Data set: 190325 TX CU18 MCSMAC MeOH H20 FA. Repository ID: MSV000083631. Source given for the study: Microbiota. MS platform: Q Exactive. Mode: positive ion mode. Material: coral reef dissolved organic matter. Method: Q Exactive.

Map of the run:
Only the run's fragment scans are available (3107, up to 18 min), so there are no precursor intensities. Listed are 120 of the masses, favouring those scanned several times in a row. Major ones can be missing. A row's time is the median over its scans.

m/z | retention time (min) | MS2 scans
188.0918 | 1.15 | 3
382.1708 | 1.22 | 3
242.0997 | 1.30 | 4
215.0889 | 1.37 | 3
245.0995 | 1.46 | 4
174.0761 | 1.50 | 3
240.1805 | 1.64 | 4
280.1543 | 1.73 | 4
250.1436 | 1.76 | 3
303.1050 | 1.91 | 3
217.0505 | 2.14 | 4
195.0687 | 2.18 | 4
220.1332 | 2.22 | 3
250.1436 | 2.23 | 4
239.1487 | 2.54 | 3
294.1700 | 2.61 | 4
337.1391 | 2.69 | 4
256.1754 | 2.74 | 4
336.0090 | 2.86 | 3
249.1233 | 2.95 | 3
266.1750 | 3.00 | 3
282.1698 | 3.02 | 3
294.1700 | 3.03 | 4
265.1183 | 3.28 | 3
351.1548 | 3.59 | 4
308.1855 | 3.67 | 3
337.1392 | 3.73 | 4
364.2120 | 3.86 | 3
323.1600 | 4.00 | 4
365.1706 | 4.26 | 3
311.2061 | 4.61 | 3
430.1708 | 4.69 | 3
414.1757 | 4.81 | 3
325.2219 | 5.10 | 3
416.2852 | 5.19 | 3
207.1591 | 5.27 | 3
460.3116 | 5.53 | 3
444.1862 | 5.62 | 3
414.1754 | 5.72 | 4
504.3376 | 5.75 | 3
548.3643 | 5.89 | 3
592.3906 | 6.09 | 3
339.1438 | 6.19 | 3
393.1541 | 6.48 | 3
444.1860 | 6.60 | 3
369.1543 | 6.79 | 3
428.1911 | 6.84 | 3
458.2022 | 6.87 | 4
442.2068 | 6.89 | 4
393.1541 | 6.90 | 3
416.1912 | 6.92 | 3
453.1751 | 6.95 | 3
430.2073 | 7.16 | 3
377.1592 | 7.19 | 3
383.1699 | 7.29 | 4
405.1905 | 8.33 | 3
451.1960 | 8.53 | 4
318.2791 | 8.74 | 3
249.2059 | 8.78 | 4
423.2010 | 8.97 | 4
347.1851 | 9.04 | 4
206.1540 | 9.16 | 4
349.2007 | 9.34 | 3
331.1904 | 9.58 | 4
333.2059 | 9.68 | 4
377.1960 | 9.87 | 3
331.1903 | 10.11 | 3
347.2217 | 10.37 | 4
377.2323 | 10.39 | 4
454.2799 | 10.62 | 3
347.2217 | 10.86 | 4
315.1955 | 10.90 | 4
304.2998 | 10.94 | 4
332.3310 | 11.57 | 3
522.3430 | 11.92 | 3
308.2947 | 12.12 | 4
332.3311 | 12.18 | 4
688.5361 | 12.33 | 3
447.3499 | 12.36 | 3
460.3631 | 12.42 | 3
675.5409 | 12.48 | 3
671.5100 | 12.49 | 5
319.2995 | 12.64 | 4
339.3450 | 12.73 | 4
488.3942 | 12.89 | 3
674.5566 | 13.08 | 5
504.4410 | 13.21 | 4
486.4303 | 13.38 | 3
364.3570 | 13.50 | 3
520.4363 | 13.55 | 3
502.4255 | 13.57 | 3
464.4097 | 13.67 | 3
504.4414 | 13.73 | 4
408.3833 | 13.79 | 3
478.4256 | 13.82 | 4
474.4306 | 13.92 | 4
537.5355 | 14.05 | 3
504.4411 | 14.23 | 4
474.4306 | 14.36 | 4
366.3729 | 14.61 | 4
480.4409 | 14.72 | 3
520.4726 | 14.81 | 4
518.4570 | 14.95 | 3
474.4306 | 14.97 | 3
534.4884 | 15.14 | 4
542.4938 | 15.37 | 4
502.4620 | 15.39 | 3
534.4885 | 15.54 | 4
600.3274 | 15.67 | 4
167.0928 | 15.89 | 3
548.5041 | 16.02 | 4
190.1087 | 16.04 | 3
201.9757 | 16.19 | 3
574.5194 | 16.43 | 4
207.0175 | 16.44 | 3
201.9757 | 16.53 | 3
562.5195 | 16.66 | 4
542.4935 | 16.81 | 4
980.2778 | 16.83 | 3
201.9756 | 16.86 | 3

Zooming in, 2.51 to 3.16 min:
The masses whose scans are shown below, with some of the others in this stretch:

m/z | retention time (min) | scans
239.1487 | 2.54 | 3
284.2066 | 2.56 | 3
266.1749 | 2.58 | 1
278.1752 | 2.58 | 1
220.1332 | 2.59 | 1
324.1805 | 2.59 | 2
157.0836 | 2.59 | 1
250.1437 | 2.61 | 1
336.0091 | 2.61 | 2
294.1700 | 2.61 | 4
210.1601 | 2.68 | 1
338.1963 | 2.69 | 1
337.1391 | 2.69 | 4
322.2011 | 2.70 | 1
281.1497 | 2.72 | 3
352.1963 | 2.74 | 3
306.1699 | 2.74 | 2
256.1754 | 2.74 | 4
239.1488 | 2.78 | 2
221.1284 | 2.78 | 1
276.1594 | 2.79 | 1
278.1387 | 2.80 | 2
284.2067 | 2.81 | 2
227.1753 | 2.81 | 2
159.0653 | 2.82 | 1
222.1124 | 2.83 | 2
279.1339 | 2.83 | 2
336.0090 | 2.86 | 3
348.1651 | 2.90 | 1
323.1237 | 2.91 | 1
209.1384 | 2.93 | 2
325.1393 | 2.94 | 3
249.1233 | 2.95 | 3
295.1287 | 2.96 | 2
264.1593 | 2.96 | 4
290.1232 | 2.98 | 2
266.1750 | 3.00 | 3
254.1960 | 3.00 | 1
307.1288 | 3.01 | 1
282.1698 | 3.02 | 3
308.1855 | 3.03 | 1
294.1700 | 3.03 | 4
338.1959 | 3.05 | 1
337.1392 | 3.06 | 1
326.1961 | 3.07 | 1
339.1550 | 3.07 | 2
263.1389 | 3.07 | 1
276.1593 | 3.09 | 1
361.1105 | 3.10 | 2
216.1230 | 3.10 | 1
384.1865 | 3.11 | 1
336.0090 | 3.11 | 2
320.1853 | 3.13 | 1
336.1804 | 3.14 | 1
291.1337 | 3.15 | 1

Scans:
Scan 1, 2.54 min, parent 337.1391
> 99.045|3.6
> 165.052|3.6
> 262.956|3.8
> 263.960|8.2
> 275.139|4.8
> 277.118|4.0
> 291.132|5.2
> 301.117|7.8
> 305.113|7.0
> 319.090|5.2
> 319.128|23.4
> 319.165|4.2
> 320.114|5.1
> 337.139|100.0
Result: Ion C16H21N2O6+, likely [M+H]+ of C16H20N2O6; structure open.

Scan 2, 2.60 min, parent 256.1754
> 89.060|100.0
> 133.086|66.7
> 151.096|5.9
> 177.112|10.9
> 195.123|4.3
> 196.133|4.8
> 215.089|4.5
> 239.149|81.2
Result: Best structure, with high confidence: pentaethylene glycol, OCCOCCOCCOCCOCCO (C10H22O6, [M+NH4]+). Confidence 0.91. Class: Organooxygen compounds.
Peak formulas, by exact mass: 89.060 C4H9O2+; 133.086 C6H13O3+; 151.096 C6H15O4+ (C4H11NO2 lost); 177.112 C8H17O4+; 195.123 C8H19O5+ (C2H7NO lost); 239.149 C10H23O6+ (NH3 lost)
Possible structures for C10H22O6 [M+NH4]+ (probability): pentaethylene glycol, OCCOCCOCCOCCOCCO (0.91); something else (0.09)

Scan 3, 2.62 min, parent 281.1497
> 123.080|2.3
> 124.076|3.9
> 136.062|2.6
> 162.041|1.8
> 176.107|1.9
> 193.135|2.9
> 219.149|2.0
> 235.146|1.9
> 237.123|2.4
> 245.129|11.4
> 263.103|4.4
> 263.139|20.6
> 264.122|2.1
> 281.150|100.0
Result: The ion is C14H21N2O4+. Confidence 0.97.
Peak formulas, by exact mass: 124.076 C7H10NO+ (C7H11NO3 lost); 176.107 C11H14NO+ (C3H7NO3 lost); 193.135 C11H17N2O+ (C3H4O3 lost); 219.149 C13H19N2O+ (CH2O3 lost); 235.146 C13H19N2O2+ (CH2O2 lost); 237.123 C12H17N2O3+ (C2H4O lost); 245.129 C14H17N2O2+ (2 H2O lost); 263.139 C14H19N2O3+ (H2O lost); 281.150 C14H21N2O4+ (precursor)

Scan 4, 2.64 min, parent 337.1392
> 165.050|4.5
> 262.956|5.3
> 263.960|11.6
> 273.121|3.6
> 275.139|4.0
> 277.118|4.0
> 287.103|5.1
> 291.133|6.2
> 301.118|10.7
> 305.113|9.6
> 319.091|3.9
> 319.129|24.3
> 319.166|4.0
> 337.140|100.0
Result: The ion is C16H21N2O6+. Confidence 0.99.
Peak formulas, by exact mass: 165.050 C4H9N2O5+ (C12H12O lost); 273.121 C12H19NO6+•; 275.139 C15H19N2O3+ (CH2O3 lost); 277.118 C14H17N2O4+ (C2H4O2 lost); 287.103 C15H15N2O4+; 305.113 C15H17N2O5+ (CH4O lost); 319.129 C16H19N2O5+ (H2O lost); 337.140 C16H21N2O6+ (precursor)

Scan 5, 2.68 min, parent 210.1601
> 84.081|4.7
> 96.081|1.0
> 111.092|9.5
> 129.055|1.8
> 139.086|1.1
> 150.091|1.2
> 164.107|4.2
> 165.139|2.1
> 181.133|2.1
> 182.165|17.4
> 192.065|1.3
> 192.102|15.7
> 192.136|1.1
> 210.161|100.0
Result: Ion formula probably C11H20N3O+. This spectrum alone may not be enough to confirm it. Confidence 0.82.
Peak formulas, by exact mass: 84.081 C5H10N+ (C6H10N2O lost); 96.081 C6H10N+ (C5H10N2O lost); 111.092 C6H11N2+ (C5H9NO lost); 139.086 C7H11N2O+ (C4H9N lost); 150.091 C9H12NO+ (C2H8N2 lost); 164.107 C10H14NO+ (CH6N2 lost); 165.139 C10H17N2+ (CH3NO lost); 181.133 C10H17N2O+ (CH3N lost); 182.165 C10H20N3+ (CO lost); 210.161 C11H20N3O+ (precursor)

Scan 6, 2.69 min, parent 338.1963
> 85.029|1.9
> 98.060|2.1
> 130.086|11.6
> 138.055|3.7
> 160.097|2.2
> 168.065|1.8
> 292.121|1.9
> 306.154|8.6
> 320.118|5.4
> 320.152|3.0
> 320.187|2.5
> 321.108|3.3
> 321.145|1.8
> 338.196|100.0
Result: Ion formula probably C18H28NO5+. This spectrum alone may not be enough to confirm it. Confidence 0.59.
Peak formulas, by exact mass: 85.029 C4H5O2+; 98.060 C5H8NO+; 130.086 C6H12NO2+; 138.055 C7H8NO2+; 160.097 C7H14NO3+ (C11H14O2 lost); 168.065 C8H10NO3+ (C10H18O2 lost); 320.187 C18H26NO4+ (H2O lost); 338.196 C18H28NO5+ (precursor)

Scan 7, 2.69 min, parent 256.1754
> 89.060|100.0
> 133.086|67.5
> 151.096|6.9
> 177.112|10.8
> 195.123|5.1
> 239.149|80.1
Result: Best structure, with high confidence: pentaethylene glycol, OCCOCCOCCOCCOCCO (C10H22O6, [M+NH4]+). Confidence 0.91.
Peak formulas, by exact mass: 89.060 C4H9O2+; 133.086 C6H13O3+; 151.096 C6H15O4+ (C4H11NO2 lost); 177.112 C8H17O4+; 195.123 C8H19O5+ (C2H7NO lost); 239.149 C10H23O6+ (NH3 lost)
Possible structures for C10H22O6 [M+NH4]+ (probability): pentaethylene glycol, OCCOCCOCCOCCOCCO (0.91); something else (0.09)

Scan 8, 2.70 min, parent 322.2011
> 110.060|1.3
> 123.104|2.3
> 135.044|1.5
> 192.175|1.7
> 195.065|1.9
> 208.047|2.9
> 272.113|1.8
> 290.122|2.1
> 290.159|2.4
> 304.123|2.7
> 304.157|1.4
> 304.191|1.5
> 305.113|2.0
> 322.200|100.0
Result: Ion formula probably C18H28NO4+. This spectrum alone may not be enough to confirm it. Confidence 0.70.
Peak formulas, by exact mass: 110.060 C6H8NO+; 135.044 C8H7O2+ (C10H21NO2 lost); 192.175 C13H22N+ (C5H6O4 lost); 195.065 C10H11O4+ (C8H17N lost); 304.191 C18H26NO3+ (H2O lost); 322.200 C18H28NO4+ (precursor)

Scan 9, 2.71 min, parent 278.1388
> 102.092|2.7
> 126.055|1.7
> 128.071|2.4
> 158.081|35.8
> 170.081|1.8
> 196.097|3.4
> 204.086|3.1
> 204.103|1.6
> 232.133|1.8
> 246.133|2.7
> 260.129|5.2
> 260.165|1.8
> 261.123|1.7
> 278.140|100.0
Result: The ion is C15H20NO4+. Confidence 1.00.
Peak formulas, by exact mass: 102.092 C5H12NO+ (C10H8O3 lost); 126.055 C6H8NO2+ (C9H12O2 lost); 128.071 C6H10NO2+ (C9H10O2 lost); 158.081 C7H12NO3+ (C8H8O lost); 170.081 C8H12NO3+ (C7H8O lost); 196.097 C10H14NO3+ (C5H6O lost); 204.103 C12H14NO2+ (C3H6O2 lost); 260.129 C15H18NO3+ (H2O lost); 278.140 C15H20NO4+ (precursor)

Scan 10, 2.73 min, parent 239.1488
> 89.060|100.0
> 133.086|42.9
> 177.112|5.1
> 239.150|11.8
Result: Appears at about the same time as scan 2, and the two masses fit one molecule, C10H22O6, as [M+NH4]+ there and [M+H]+ here. So this ion is probably C10H23O6+.
Peak formulas, by exact mass: 89.060 C4H9O2+ (C6H14O4 lost); 133.086 C6H13O3+ (C4H10O3 lost); 177.112 C8H17O4+ (C2H6O2 lost); 239.150 C10H23O6+ (precursor)

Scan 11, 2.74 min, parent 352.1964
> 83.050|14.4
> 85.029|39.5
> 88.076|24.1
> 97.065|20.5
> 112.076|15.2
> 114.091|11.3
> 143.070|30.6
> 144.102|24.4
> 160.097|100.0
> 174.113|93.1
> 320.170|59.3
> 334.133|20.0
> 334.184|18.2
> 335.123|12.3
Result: The ion is C15H30NO8+. Confidence 1.00. Class: Organooxygen compounds.
Peak formulas, by exact mass: 83.050 C5H7O+; 85.029 C4H5O2+; 88.076 C4H10NO+; 97.065 C6H9O+; 112.076 C6H10NO+; 114.091 C6H12NO+; 143.070 C7H11O3+; 144.102 C7H14NO2+; 160.097 C7H14NO3+ (C8H16O5 lost); 174.113 C8H16NO3+ (C7H14O5 lost); 320.170 C14H26NO7+ (CH4O lost)

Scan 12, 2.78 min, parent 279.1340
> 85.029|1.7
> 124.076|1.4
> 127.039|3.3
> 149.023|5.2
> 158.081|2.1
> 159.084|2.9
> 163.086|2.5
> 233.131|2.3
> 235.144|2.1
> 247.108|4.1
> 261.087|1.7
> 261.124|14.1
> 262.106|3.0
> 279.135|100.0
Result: Ion formula probably C14H19N2O4+. Confidence 0.79.
Peak formulas, by exact mass: 85.029 C4H5O2+ (C10H14N2O2 lost); 124.076 C7H10NO+ (C7H9NO3 lost); 127.039 C6H7O3+ (C8H12N2O lost); 149.023 C8H5O3+ (C6H14N2O lost); 158.081 C7H12NO3+ (C7H7NO lost); 163.086 C9H11N2O+ (C5H8O3 lost); 235.144 C13H19N2O2+ (CO2 lost); 247.108 C13H15N2O3+ (CH4O lost); 261.124 C14H17N2O3+ (H2O lost); 279.135 C14H19N2O4+ (precursor)

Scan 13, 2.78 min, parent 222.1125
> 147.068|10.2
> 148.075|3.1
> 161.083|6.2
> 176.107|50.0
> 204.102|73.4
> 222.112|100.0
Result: Ion C12H16NO3+, likely [M+H]+ of C12H15NO3; structure open. Confidence 0.92.
Peak formulas, by exact mass: 147.068 C9H9NO+•; 148.075 C9H10NO+ (C3H6O2 lost); 176.107 C11H14NO+ (CH2O2 lost); 204.102 C12H14NO2+ (H2O lost); 222.112 C12H16NO3+ (precursor)

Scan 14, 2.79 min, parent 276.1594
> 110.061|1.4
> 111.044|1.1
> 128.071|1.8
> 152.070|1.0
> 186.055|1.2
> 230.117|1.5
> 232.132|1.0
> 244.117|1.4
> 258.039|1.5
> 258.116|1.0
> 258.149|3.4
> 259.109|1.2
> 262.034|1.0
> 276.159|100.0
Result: The ion is C16H22NO3+. Confidence 0.98.
Peak formulas, by exact mass: 110.061 C6H8NO+ (C10H14O2 lost); 111.044 C6H7O2+ (C10H15NO lost); 128.071 C6H10NO2+ (C10H12O lost); 152.070 C8H10NO2+ (C8H12O lost); 258.149 C16H20NO2+ (H2O lost); 276.159 C16H22NO3+ (precursor)

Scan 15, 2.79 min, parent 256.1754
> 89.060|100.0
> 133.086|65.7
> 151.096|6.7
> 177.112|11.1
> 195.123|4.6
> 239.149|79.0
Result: Best structure, with high confidence: pentaethylene glycol, OCCOCCOCCOCCOCCO (C10H22O6, [M+NH4]+). Confidence 0.91. Class: Organooxygen compounds.
Peak formulas, by exact mass: 89.060 C4H9O2+; 133.086 C6H13O3+; 151.096 C6H15O4+ (C4H11NO2 lost); 177.112 C8H17O4+; 195.123 C8H19O5+ (C2H7NO lost); 239.149 C10H23O6+ (NH3 lost)
Possible structures for C10H22O6 [M+NH4]+ (probability): pentaethylene glycol, OCCOCCOCCOCCOCCO (0.91); something else (0.09)

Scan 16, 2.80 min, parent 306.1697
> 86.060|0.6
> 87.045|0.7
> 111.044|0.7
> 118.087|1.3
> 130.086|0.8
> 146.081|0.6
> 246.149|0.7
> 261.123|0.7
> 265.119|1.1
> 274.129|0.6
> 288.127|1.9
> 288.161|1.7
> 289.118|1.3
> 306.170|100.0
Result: Ion formula probably C17H24NO4+. Confidence 0.67.
Peak formulas, by exact mass: 86.060 C4H8NO+; 87.045 C4H7O2+; 111.044 C6H7O2+ (C11H17NO2 lost); 118.087 C5H12NO2+ (C12H12O2 lost); 130.086 C6H12NO2+ (C11H12O2 lost); 146.081 C6H12NO3+ (C11H12O lost); 246.149 C15H20NO2+ (C2H4O2 lost); 288.161 C17H22NO3+ (H2O lost); 306.170 C17H24NO4+ (precursor)

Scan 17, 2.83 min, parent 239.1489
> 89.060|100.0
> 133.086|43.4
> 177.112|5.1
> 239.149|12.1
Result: This mass peaks at the same time as that of scan 2, and together they fit one molecule, C10H22O6, as [M+NH4]+ there and [M+H]+ here. The ion is then C10H23O6+.
Peak formulas, by exact mass: 89.060 C4H9O2+ (C6H14O4 lost); 133.086 C6H13O3+ (C4H10O3 lost); 177.112 C8H17O4+ (C2H6O2 lost); 239.149 C10H23O6+ (precursor)

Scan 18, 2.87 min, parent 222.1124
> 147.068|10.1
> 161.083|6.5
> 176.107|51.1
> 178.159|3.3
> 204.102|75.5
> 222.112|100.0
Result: Ion C12H16NO3+, likely [M+H]+ of C12H15NO3; structure open. Confidence 0.92.
Peak formulas, by exact mass: 147.068 C9H9NO+•; 176.107 C11H14NO+ (CH2O2 lost); 204.102 C12H14NO2+ (H2O lost); 222.112 C12H16NO3+ (precursor)

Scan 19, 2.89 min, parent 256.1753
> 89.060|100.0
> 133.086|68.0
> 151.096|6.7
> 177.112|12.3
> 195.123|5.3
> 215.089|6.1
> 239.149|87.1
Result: Best structure, with high confidence: pentaethylene glycol, OCCOCCOCCOCCOCCO (C10H22O6, [M+NH4]+). Confidence 0.91. Class: Organooxygen compounds.
Peak formulas, by exact mass: 89.060 C4H9O2+; 133.086 C6H13O3+; 151.096 C6H15O4+ (C4H11NO2 lost); 177.112 C8H17O4+; 195.123 C8H19O5+ (C2H7NO lost); 239.149 C10H23O6+ (NH3 lost)
Possible structures for C10H22O6 [M+NH4]+ (probability): pentaethylene glycol, OCCOCCOCCOCCOCCO (0.91); something else (0.09)

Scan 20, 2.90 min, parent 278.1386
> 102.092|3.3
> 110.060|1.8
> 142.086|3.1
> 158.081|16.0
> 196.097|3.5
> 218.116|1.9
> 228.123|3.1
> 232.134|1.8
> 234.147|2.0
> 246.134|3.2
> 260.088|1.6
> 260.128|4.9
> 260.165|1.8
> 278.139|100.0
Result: The ion is C15H20NO4+. Confidence 0.99.
Peak formulas, by exact mass: 102.092 C5H12NO+ (C10H8O3 lost); 110.060 C6H8NO+ (C9H12O3 lost); 142.086 C7H12NO2+ (C8H8O2 lost); 158.081 C7H12NO3+ (C8H8O lost); 196.097 C10H14NO3+ (C5H6O lost); 232.134 C14H18NO2+ (CH2O2 lost); 260.128 C15H18NO3+ (H2O lost); 278.139 C15H20NO4+ (precursor)

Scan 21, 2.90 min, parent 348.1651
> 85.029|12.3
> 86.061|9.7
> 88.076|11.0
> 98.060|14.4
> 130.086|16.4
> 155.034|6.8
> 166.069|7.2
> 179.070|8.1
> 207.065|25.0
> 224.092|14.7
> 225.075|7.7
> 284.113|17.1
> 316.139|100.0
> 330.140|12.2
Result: Ion C15H26NO8+, likely [M+H]+ of C15H25NO8; structure open.

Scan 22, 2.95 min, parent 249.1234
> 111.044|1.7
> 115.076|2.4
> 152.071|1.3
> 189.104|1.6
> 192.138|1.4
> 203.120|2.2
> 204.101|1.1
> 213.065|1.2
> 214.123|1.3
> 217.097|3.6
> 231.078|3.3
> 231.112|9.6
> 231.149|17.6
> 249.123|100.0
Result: The ion is C13H17N2O3+.

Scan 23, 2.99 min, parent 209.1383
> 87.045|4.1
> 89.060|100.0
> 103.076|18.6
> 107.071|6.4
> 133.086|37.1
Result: The ion is C9H21O5+. Confidence 1.00. Class: Organooxygen compounds.
Peak formulas, by exact mass: 87.045 C4H7O2+; 89.060 C4H9O2+ (C5H12O3 lost); 103.076 C5H11O2+ (C4H10O3 lost); 107.071 C4H11O3+ (C5H10O2 lost); 133.086 C6H13O3+ (C3H8O2 lost)

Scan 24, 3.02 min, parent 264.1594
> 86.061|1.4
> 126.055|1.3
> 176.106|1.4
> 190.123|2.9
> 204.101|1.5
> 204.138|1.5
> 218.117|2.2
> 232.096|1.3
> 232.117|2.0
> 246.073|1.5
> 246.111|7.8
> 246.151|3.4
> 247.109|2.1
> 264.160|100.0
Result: The ion is C15H22NO3+. Another ion of the same compound would help confirm this.

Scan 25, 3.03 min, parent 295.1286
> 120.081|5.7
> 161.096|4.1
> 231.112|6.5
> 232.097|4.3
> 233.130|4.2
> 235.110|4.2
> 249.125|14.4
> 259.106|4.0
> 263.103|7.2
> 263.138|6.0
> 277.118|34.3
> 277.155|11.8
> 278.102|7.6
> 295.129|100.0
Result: The ion is C14H19N2O5+.

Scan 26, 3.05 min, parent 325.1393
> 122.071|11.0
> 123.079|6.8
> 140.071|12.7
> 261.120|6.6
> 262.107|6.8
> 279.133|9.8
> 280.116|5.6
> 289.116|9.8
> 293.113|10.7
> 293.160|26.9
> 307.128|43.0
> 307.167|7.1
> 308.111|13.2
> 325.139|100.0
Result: The ion is C15H21N2O6+. Another ion of the same compound would help confirm this.

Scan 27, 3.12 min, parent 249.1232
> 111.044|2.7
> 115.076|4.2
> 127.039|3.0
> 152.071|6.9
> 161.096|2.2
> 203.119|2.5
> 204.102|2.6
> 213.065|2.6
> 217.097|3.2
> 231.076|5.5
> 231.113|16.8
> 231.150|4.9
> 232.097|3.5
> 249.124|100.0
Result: The ion is C13H17N2O3+. Confidence 0.93.
Peak formulas, by exact mass: 111.044 C6H7O2+ (C7H10N2O lost); 115.076 C6H11O2+ (C7H6N2O lost); 127.039 C6H7O3+ (C7H10N2 lost); 152.071 C8H10NO2+ (C5H7NO lost); 161.096 C11H13O+ (C2H4N2O2 lost); 203.119 C12H15N2O+ (CH2O2 lost); 204.102 C12H14NO2+ (CH3NO lost); 217.097 C12H13N2O2+ (CH4O lost); 231.113 C13H15N2O2+ (H2O lost); 232.097 C13H14NO3+ (NH3 lost); 249.124 C13H17N2O3+ (precursor)

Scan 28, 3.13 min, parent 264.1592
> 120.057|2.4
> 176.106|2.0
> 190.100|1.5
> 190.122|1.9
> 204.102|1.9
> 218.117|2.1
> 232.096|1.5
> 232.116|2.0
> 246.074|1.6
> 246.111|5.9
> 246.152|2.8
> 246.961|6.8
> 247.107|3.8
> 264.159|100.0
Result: Ion formula probably C15H22NO3+. A better scan would help confirm this.

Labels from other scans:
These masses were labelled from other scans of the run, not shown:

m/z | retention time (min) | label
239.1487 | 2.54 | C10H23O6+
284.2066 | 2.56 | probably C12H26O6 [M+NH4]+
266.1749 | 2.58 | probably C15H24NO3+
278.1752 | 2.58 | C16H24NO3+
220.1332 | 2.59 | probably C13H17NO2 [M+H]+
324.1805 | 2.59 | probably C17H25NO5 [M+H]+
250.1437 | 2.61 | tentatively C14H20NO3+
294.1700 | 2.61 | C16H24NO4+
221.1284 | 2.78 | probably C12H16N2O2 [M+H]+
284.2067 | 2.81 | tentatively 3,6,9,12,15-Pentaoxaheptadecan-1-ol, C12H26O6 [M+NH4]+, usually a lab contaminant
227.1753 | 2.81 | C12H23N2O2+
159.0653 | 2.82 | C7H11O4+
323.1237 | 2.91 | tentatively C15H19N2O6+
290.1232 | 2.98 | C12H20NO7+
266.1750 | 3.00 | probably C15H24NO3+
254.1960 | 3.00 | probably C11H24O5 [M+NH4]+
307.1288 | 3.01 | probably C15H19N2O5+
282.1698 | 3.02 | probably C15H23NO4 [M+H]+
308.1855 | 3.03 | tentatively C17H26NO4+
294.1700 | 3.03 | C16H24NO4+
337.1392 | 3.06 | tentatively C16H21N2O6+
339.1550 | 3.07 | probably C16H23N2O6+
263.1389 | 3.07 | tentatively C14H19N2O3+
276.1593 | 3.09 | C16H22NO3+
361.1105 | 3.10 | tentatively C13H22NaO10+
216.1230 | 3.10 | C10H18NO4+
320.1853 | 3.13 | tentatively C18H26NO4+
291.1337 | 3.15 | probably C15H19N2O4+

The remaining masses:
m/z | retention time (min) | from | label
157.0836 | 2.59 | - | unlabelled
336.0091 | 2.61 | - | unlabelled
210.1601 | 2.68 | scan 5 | tentatively C11H20N3O+
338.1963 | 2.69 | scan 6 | tentatively C18H28NO5+
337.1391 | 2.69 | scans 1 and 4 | probably C16H20N2O6 [M+H]+
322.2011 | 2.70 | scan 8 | tentatively C18H28NO4+
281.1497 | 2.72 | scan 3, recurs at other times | C14H21N2O4+ (perhaps background, or a peak's tail)
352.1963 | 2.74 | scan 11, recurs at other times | C15H30NO8+ (perhaps background, or a peak's tail)
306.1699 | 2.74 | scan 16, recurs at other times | tentatively C17H24NO4+ (perhaps background, or a peak's tail)
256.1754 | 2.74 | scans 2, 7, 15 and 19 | pentaethylene glycol, C10H22O6 [M+NH4]+, usually a lab contaminant
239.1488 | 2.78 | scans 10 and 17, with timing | probably [M+H]+ of the molecule that gives 256.1754 (pentaethylene glycol), usually a lab contaminant
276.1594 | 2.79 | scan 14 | C16H22NO3+
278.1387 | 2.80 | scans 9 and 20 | C15H20NO4+
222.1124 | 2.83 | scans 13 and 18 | probably C12H15NO3 [M+H]+
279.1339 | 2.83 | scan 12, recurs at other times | tentatively C14H19N2O4+ (perhaps background, or a peak's tail)
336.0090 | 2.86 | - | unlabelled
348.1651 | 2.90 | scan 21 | probably C15H25NO8 [M+H]+
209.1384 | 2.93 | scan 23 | C9H21O5+
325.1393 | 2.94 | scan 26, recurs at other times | probably C15H21N2O6+ (perhaps background, or a peak's tail)
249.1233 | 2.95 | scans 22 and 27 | probably C13H17N2O3+
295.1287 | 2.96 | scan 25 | probably C14H19N2O5+
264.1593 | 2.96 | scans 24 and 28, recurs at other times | probably C15H22NO3+ (perhaps background, or a peak's tail)
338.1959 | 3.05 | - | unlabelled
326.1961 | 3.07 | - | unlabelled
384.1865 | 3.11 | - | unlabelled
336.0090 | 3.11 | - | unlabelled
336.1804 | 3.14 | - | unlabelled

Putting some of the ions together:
- At 2.74 min, 2 masses probably come from one molecule, pentaethylene glycol (C10H22O6), usually a lab contaminant: 256.1754 [M+NH4]+ and 239.1488 [M+H]+.